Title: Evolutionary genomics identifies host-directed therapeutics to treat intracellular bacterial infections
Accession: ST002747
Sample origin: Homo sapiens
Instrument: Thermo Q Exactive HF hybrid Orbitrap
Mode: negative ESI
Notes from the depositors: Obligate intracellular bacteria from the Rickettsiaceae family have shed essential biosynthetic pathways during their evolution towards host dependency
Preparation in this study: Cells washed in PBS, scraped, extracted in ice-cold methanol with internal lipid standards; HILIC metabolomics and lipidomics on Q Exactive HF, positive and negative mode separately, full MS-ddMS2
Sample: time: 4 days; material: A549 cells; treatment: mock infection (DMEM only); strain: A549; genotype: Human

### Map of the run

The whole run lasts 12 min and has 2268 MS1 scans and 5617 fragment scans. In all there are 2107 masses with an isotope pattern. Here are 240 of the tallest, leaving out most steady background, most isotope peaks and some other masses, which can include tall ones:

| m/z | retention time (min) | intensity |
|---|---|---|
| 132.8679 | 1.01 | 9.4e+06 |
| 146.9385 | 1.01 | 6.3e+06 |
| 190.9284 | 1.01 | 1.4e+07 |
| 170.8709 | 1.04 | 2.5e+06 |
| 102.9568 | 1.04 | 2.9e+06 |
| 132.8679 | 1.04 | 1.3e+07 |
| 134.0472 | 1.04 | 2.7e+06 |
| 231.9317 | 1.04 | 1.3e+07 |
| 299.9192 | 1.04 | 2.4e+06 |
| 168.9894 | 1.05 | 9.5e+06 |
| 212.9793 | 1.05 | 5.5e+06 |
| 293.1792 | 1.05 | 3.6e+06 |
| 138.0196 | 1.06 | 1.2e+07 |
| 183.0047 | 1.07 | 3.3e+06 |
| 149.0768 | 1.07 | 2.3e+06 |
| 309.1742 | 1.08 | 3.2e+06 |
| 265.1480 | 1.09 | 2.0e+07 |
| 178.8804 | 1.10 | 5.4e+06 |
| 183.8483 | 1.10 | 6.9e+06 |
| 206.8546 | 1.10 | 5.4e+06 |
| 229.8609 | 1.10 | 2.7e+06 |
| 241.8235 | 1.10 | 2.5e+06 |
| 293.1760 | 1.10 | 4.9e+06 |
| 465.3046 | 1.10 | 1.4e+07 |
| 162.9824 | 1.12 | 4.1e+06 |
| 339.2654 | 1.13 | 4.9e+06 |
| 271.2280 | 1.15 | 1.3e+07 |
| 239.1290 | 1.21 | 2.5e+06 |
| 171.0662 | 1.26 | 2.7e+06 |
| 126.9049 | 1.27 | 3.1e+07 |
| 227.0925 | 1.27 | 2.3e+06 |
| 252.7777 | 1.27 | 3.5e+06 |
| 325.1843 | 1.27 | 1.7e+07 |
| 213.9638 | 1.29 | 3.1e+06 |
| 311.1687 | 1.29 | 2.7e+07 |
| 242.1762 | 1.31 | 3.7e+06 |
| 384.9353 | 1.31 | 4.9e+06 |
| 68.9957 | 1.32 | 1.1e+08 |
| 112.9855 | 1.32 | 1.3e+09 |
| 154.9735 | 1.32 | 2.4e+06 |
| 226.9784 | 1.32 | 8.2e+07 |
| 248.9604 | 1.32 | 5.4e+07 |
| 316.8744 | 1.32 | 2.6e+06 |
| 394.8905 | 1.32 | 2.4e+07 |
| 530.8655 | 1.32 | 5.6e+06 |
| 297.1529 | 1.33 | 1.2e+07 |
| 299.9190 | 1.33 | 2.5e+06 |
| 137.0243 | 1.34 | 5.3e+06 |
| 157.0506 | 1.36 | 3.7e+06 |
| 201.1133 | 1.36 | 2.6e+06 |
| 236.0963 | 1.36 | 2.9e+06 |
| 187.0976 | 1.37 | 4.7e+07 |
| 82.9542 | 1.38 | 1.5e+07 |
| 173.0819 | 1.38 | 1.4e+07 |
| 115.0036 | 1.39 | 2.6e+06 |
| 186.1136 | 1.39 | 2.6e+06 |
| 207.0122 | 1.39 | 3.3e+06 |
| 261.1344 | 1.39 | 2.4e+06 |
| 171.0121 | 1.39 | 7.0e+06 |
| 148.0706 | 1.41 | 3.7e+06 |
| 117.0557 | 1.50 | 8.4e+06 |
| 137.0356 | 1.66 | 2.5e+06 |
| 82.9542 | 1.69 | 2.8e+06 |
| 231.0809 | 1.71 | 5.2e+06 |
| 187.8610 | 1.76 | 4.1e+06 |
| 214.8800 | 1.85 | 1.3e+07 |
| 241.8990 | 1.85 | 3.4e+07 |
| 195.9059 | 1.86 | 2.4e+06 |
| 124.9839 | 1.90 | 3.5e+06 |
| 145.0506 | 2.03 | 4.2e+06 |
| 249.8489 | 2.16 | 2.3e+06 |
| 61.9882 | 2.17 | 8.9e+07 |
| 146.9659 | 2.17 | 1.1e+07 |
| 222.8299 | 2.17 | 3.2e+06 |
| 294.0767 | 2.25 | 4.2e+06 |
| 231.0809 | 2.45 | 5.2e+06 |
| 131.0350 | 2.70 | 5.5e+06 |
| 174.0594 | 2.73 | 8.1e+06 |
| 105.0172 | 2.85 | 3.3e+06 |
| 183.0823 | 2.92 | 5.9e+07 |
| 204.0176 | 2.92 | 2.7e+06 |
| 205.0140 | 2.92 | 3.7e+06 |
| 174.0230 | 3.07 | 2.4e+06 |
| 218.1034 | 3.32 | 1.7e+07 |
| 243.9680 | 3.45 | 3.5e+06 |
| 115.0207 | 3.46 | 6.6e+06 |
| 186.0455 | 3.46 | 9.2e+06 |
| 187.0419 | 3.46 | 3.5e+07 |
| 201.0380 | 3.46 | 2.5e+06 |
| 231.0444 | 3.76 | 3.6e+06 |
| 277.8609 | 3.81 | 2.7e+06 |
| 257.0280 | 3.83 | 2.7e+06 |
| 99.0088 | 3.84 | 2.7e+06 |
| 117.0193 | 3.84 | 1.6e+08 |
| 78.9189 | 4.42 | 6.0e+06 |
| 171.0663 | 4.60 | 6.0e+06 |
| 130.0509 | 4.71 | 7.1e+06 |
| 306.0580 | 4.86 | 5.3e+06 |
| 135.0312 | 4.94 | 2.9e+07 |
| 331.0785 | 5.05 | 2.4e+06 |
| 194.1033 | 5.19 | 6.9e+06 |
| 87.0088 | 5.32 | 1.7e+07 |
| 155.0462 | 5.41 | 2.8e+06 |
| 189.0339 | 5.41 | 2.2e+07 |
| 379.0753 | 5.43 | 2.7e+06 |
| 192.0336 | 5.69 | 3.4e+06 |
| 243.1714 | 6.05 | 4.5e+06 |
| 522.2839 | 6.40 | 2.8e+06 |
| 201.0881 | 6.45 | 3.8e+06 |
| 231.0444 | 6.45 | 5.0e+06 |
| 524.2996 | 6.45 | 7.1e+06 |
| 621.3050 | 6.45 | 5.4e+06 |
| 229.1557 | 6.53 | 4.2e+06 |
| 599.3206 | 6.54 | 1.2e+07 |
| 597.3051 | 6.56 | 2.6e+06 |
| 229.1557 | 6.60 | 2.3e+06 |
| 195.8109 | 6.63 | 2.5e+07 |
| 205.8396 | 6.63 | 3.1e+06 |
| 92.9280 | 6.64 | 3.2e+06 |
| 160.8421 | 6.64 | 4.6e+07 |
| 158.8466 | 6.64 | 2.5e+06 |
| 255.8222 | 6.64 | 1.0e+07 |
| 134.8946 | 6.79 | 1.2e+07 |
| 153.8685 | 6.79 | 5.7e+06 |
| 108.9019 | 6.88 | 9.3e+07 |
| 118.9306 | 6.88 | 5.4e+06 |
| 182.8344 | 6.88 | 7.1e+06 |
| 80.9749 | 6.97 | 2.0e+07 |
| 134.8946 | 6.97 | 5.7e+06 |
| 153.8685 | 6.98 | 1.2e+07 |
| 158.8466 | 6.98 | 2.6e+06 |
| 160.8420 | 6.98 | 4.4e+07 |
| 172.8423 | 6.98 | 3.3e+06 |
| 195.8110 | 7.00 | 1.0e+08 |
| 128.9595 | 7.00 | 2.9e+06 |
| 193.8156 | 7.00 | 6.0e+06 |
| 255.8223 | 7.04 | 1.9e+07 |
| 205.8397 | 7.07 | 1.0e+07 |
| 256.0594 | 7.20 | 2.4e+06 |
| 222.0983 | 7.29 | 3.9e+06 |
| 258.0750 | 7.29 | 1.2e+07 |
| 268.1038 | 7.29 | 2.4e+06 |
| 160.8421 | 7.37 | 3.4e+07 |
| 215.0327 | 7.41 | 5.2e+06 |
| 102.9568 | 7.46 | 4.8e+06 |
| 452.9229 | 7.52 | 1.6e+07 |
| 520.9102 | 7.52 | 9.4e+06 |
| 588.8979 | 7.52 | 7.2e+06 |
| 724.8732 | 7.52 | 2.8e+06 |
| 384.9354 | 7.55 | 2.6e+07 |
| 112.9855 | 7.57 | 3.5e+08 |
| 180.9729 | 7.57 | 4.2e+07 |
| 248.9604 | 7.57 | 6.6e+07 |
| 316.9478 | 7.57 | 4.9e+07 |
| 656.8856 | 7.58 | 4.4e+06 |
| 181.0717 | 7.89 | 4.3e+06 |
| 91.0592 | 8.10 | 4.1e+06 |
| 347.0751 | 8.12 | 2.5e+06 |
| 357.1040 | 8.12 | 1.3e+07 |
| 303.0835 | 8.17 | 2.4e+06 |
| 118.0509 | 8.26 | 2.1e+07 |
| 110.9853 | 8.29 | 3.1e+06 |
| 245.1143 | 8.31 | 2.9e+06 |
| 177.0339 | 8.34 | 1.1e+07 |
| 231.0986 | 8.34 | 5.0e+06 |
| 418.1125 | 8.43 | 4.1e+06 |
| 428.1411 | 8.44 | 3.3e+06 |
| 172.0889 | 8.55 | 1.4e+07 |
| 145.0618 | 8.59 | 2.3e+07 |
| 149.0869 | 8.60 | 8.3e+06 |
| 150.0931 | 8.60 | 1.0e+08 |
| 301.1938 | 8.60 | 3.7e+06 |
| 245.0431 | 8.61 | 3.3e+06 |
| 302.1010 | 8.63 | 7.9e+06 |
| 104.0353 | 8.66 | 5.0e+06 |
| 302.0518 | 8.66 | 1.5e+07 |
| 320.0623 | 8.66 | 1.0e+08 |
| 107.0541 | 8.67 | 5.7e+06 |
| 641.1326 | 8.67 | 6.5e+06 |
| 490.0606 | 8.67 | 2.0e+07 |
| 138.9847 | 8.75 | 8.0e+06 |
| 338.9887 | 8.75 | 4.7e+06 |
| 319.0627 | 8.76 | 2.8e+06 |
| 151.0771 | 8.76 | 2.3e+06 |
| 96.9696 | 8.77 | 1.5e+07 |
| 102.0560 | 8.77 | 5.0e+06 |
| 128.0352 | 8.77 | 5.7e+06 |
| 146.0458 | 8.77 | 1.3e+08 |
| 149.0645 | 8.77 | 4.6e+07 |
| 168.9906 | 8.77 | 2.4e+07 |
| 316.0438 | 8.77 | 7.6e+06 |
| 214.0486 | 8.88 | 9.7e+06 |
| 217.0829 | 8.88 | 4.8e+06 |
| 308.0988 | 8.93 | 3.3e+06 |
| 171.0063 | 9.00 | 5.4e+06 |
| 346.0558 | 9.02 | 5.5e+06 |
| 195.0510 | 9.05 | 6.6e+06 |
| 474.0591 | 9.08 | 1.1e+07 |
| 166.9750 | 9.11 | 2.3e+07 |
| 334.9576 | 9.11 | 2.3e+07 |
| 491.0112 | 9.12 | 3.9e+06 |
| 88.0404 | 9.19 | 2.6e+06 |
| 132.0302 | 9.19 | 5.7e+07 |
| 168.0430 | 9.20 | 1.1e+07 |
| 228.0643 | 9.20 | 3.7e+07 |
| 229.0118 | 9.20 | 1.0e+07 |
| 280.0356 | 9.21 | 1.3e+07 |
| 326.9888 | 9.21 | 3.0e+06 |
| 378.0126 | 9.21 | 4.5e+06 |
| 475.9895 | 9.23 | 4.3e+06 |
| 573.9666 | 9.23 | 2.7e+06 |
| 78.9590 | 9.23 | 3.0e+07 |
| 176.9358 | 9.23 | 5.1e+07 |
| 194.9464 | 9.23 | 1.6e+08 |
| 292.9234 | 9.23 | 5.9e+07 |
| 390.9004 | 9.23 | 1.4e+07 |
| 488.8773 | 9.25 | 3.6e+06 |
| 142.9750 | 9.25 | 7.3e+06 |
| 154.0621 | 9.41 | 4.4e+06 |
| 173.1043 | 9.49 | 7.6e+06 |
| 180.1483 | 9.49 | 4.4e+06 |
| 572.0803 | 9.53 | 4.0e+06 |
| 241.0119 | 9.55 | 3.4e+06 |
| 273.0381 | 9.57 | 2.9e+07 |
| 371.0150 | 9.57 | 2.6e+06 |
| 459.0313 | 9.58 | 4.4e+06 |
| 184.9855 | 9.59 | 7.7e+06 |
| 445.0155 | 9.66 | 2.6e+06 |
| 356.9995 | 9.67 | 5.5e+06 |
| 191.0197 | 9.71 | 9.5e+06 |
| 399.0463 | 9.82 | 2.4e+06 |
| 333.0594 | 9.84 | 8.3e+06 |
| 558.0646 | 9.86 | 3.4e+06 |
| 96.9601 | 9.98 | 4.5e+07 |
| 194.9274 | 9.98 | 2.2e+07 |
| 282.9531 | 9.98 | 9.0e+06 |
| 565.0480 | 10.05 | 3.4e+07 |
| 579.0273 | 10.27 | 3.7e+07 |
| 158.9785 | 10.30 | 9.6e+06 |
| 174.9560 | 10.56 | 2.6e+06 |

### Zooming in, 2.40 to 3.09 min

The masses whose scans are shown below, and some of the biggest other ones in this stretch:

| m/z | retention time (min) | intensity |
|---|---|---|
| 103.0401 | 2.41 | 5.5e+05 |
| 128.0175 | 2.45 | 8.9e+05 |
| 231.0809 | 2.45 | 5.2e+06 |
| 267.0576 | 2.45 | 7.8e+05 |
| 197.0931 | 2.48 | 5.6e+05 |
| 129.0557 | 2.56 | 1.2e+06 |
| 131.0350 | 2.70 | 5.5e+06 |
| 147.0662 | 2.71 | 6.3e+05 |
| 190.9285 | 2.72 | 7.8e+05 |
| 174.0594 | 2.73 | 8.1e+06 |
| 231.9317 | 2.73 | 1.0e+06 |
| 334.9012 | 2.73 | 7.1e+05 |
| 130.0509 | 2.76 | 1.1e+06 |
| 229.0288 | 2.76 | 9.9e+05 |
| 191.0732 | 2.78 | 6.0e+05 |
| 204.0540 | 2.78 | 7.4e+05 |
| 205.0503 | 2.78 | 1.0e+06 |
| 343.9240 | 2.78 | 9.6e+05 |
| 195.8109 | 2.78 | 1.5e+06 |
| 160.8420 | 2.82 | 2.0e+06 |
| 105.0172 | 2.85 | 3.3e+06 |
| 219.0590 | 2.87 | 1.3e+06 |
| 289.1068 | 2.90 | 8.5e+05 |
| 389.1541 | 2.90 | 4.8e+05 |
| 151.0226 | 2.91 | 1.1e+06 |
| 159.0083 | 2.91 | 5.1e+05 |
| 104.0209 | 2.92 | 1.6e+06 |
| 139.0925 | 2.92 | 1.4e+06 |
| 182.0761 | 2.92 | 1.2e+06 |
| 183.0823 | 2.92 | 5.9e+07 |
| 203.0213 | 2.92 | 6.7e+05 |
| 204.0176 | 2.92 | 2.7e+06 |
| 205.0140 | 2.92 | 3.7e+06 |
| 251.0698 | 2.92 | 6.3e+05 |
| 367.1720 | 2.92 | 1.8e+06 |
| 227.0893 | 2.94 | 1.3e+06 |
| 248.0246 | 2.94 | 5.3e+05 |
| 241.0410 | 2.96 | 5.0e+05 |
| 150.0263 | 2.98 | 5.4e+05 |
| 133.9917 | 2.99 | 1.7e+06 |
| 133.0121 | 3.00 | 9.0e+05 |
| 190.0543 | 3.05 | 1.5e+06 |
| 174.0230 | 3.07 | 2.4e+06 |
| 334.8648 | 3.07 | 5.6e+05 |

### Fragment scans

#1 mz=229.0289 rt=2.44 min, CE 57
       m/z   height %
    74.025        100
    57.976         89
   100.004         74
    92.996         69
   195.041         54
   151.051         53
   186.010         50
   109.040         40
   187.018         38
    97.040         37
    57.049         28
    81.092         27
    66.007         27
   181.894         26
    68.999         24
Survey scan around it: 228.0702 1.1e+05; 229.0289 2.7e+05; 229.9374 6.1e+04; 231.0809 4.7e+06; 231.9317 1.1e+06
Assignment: C8H9N2O4S-; most likely C8H10N2O4S as [M-H]-. No structure assigned. (p = 0.94). Class: Carboxylic acids and derivatives.
Assigned peaks:
  m/z 57.976 CNS- (loss of C7H9NO4)
  m/z 68.999 C3HO2- (loss of C5H8N2O2S)
  m/z 74.025 C2H4NO2- (loss of C6H5NO2S)
  m/z 97.040 C4H5N2O- (loss of C4H4O3S)
  m/z 100.004 C3H2NO3- (loss of C5H7NOS)
  m/z 109.040 C5H5N2O- (loss of C3H4O3S)
  m/z 151.051 C7H7N2O2- (loss of CH2O2S)
  m/z 186.010 C6H6N2O3S-•
  m/z 187.018 C6H7N2O3S- (loss of C2H2O)
  m/z 195.041 C8H7N2O4- (loss of H2S)

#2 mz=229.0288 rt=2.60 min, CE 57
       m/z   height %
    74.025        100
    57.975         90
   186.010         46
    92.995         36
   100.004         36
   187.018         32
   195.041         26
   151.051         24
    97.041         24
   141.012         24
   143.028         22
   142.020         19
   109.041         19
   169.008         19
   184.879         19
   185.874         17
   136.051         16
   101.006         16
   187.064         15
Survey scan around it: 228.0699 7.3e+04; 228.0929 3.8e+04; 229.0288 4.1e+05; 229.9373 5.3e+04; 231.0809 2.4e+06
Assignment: Composition C8H9N2O4S-; not identified further. (p = 1.00). Class: Carboxylic acids and derivatives.
Assigned peaks:
  m/z 57.975 CNS- (loss of C7H9NO4)
  m/z 74.025 C2H4NO2- (loss of C6H5NO2S)
  m/z 97.041 C4H5N2O- (loss of C4H4O3S)
  m/z 100.004 C3H2NO3- (loss of C5H7NOS)
  m/z 109.041 C5H5N2O- (loss of C3H4O3S)
  m/z 141.012 C5H5N2OS- (loss of C3H4O3)
  m/z 142.020 C5H6N2OS-•
  m/z 143.028 C5H7N2OS- (loss of C3H2O3)
  m/z 151.051 C7H7N2O2- (loss of CH2O2S)
  m/z 169.008 C6H5N2O2S- (loss of C2H4O2)
  m/z 186.010 C6H6N2O3S-•
  m/z 187.018 C6H7N2O3S- (loss of C2H2O)
  m/z 195.041 C8H7N2O4- (loss of H2S)

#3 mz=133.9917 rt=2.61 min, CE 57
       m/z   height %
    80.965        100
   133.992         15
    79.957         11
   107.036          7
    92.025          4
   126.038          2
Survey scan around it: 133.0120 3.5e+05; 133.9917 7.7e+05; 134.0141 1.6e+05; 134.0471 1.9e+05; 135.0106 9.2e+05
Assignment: Composition C3H4NO3S-; not identified further. (p = 1.00). Class: Organic sulfonic acids and derivatives.
Assigned peaks:
  m/z 80.965 HO3S- (loss of C3H3N)
  m/z 133.992 C3H4NO3S- precursor

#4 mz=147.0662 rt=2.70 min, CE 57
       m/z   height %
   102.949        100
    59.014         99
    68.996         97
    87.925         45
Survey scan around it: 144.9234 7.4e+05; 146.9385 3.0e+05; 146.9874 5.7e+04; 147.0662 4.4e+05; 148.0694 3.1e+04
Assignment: Composition C6H11O4-; not identified further. Some main peaks are unassigned, so the spectrum may be mixed.

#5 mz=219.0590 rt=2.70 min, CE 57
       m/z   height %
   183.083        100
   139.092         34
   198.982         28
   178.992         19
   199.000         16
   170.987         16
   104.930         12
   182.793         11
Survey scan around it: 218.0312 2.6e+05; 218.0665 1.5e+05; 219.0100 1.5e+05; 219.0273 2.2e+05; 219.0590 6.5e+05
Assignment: Losses from the precursor: HCl to 183.083, HPO3 to 139.092.

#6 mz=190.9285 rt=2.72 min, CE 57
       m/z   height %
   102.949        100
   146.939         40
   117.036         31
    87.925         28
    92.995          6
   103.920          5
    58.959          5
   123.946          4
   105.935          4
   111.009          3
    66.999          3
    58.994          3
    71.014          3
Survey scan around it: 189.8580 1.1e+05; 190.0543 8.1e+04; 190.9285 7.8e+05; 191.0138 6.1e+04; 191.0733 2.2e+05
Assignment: Likely inorganic or metal-containing ion. (p = 0.80)

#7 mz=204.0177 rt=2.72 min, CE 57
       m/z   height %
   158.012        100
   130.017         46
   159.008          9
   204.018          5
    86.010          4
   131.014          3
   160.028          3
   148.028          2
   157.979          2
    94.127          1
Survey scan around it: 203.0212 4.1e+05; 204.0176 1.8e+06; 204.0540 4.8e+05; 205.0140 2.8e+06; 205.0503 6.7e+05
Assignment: Likely metal adduct ion. (p = 0.64)

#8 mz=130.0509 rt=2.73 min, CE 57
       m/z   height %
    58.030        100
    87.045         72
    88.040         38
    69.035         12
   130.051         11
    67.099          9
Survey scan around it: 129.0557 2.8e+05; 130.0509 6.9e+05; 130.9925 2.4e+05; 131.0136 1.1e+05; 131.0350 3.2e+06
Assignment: C5H8NO3-; most likely C5H9NO3 as [M-H]-. No structure assigned. (p = 0.99). Class: Carboxylic acids and derivatives.
Assigned peaks:
  m/z 58.030 C2H4NO- (loss of C3H4O2)
  m/z 69.035 C4H5O- (loss of CH3NO2)
  m/z 87.045 C4H7O2- (loss of HNCO)
  m/z 88.040 C3H6NO2- (loss of C2H2O)
  m/z 130.051 C5H8NO3- precursor
Chance of each structure for C5H9NO3 [M-H]-:
  N-Acetyl-beta-alanine, CC(=O)NCCC(=O)O (0.43)
  N-acetylalanine, CC(=O)NC(C)C(=O)O (0.09)
  none of these (0.48)

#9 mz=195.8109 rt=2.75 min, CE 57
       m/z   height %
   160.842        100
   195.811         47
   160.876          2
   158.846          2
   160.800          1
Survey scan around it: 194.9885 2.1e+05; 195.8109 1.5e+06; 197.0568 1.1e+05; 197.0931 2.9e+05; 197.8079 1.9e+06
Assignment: Likely inorganic or metal-containing ion. This scan alone may not settle the call. (p = 0.78)

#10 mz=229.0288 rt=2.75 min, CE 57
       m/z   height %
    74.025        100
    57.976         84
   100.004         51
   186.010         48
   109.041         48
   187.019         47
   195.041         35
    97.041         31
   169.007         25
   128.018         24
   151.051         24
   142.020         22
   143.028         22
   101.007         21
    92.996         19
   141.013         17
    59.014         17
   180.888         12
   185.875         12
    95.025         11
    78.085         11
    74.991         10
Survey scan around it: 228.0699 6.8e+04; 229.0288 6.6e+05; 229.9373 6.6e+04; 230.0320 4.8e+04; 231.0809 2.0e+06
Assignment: Composition C8H9N2O4S-; not identified further. (p = 1.00). Class: Carboxylic acids and derivatives.
Assigned peaks:
  m/z 57.976 CNS- (loss of C7H9NO4)
  m/z 59.014 C2H3O2- (loss of C6H6N2O2S)
  m/z 74.025 C2H4NO2- (loss of C6H5NO2S)
  m/z 74.991 C2H3OS- (loss of C6H6N2O3)
  m/z 95.025 C4H3N2O- (loss of C4H6O3S)
  m/z 97.041 C4H5N2O- (loss of C4H4O3S)
  m/z 100.004 C3H2NO3- (loss of C5H7NOS)
  m/z 109.041 C5H5N2O- (loss of C3H4O3S)
  m/z 128.018 C5H6NOS- (loss of C3H3NO3)
  m/z 141.013 C5H5N2OS- (loss of C3H4O3)
  m/z 142.020 C5H6N2OS-•
  m/z 143.028 C5H7N2OS- (loss of C3H2O3)
  m/z 151.051 C7H7N2O2- (loss of CH2O2S)
  m/z 186.010 C6H6N2O3S-•
  m/z 187.019 C6H7N2O3S- (loss of C2H2O)
  m/z 195.041 C8H7N2O4- (loss of H2S)

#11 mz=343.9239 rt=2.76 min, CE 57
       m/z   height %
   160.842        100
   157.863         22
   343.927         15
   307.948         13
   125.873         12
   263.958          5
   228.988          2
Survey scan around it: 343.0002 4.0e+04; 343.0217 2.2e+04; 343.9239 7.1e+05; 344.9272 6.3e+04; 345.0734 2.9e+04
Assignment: Likely inorganic or metal-containing ion. (p = 0.80)

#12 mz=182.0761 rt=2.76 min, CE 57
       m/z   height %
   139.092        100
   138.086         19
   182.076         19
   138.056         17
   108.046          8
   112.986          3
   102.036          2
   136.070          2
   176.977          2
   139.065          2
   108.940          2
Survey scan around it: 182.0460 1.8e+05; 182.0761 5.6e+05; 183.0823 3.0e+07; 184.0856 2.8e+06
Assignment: Losses from the precursor: CO2 to 138.086.

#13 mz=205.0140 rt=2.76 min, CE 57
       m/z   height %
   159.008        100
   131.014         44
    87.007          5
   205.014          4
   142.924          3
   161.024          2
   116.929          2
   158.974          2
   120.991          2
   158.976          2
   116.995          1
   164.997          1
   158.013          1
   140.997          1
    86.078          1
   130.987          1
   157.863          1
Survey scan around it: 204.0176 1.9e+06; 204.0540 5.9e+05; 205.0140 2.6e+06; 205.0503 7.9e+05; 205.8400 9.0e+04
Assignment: Losses from the precursor: CH2O2 to 159.008, C2H2O3 to 131.014.

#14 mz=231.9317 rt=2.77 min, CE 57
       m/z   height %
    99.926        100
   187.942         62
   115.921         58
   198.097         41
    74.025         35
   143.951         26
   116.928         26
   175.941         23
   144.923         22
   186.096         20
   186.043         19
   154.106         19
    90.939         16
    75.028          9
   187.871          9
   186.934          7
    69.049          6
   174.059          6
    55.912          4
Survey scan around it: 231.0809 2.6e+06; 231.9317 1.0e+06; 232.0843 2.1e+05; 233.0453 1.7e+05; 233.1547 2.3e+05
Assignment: Likely inorganic or metal-containing ion. (p = 0.80)

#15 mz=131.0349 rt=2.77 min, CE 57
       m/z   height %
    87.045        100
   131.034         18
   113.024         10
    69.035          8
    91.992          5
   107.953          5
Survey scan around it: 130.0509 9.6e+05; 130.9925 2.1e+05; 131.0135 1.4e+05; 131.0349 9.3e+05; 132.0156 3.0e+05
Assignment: Tentatively Glutaric acid, O=C(O)CCCC(=O)O (C5H8O4, [M-H]-). (p = 0.64).
Assigned peaks:
  m/z 69.035 C4H5O- (loss of CH2O3)
  m/z 87.045 C4H7O2- (loss of CO2)
  m/z 113.024 C5H5O3- (loss of H2O)
  m/z 131.034 C5H7O4- precursor
Chance of each structure for C5H8O4 [M-H]-:
  Glutaric acid, O=C(O)CCCC(=O)O (0.64)
  Methylsuccinic acid, CC(CC(=O)O)C(=O)O (0.04)
  2-hydroxy-2-methyl-3-oxobutanoic acid, CC(=O)C(C)(O)C(=O)O (0.03)
  none of these (0.29)

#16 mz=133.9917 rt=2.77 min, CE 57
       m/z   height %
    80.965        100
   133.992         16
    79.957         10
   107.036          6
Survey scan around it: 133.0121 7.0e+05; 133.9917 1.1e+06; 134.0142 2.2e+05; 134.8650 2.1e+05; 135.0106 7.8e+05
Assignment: Likely 2-cyanoethanesulfonic acid, N#CCCS(=O)(=O)O (C3H5NO3S, [M-H]-). (p = 0.78). Class: Organic sulfonic acids and derivatives.
Assigned peaks:
  m/z 80.965 HO3S- (loss of C3H3N)
  m/z 133.992 C3H4NO3S- precursor
Chance of each structure for C3H5NO3S [M-H]-:
  2-cyanoethanesulfonic acid, N#CCCS(=O)(=O)O (0.78)
  none of these (0.22)

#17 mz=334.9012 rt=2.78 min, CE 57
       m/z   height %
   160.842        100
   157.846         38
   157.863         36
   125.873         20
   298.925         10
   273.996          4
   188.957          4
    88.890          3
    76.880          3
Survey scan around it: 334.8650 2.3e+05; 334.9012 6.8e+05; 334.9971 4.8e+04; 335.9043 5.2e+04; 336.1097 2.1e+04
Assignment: Likely inorganic or metal-containing ion. (p = 0.80)

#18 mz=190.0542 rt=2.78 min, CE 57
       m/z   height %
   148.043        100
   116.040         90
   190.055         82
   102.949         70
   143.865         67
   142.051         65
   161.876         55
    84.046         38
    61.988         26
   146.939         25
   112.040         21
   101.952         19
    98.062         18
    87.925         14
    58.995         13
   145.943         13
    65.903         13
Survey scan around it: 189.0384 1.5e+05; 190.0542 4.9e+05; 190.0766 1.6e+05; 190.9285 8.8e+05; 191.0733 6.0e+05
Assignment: Composition C7H12NO3S-; not identified further.

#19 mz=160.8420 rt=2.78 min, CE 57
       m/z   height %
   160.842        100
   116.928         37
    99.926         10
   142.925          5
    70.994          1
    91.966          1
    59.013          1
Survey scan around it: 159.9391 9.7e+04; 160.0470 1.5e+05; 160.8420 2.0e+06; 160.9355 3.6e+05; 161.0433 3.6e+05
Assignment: Likely inorganic or metal-containing ion. This scan alone may not settle the call. (p = 0.78)

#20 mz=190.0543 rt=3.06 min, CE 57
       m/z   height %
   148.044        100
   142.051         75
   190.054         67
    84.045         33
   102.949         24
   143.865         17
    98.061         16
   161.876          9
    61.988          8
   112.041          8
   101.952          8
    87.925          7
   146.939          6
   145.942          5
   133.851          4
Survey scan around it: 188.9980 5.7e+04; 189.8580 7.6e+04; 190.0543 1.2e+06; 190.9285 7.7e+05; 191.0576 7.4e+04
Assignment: Level 2: N-acetyl-dl-methionine | C7H13NO3S | [M-H]- | CSCCC(NC(C)=O)C(=O)O. Class: Carboxylic acids and derivatives.
Assigned peaks:
  m/z 84.045 C4H6NO- (loss of C3H6O2S)
  m/z 98.061 C5H8NO- (loss of C2H4O2S)
  m/z 112.041 C5H6NO2- (loss of C2H6OS)
  m/z 142.051 C6H8NO3- (loss of CH4S)
  m/z 148.044 C5H10NO2S- (loss of C2H2O)
  m/z 190.054 C7H12NO3S- precursor

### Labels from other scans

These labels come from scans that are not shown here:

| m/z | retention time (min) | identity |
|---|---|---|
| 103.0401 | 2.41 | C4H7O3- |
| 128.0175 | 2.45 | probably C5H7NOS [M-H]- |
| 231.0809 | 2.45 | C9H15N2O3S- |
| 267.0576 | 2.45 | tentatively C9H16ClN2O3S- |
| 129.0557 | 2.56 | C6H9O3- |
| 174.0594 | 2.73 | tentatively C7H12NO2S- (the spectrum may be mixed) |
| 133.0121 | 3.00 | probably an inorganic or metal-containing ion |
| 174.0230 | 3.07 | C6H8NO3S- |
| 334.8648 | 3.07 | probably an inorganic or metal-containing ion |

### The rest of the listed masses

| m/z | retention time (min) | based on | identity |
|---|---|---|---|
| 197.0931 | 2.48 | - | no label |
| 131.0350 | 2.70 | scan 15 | tentatively Glutaric acid, C5H8O4 [M-H]- |
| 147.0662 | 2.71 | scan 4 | probably C6H11O4- (the spectrum may be mixed) |
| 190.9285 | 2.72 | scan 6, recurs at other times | probably an inorganic or metal-containing ion (perhaps background, or a peak's tail) |
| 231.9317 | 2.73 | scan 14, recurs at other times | probably an inorganic or metal-containing ion (perhaps background, or a peak's tail) |
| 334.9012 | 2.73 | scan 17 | probably an inorganic or metal-containing ion |
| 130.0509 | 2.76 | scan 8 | probably C5H9NO3 [M-H]- |
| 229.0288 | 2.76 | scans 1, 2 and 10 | probably C8H10N2O4S [M-H]- |
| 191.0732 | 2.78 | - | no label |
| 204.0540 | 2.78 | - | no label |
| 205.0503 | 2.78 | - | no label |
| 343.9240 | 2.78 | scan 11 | probably an inorganic or metal-containing ion |
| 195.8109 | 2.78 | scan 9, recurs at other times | probably an inorganic or metal-containing ion (perhaps background, or a peak's tail) |
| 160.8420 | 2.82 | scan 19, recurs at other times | probably an inorganic or metal-containing ion (perhaps background, or a peak's tail) |
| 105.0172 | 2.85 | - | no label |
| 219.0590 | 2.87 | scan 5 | no label |
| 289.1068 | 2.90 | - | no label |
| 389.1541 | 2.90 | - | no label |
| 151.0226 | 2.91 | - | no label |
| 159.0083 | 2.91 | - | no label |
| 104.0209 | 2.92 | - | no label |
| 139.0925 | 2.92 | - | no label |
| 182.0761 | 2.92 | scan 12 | no label |
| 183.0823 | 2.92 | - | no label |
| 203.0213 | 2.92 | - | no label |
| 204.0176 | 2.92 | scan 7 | probably a metal adduct ion |
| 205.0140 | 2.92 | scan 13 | no label |
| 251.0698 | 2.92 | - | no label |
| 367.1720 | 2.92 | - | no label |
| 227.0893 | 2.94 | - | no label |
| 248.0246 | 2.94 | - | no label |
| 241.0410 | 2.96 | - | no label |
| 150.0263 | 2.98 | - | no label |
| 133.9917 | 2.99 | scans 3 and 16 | likely 2-cyanoethanesulfonic acid, C3H5NO3S [M-H]- |
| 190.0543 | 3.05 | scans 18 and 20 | putatively N-acetyl-dl-methionine, C7H13NO3S [M-H]- |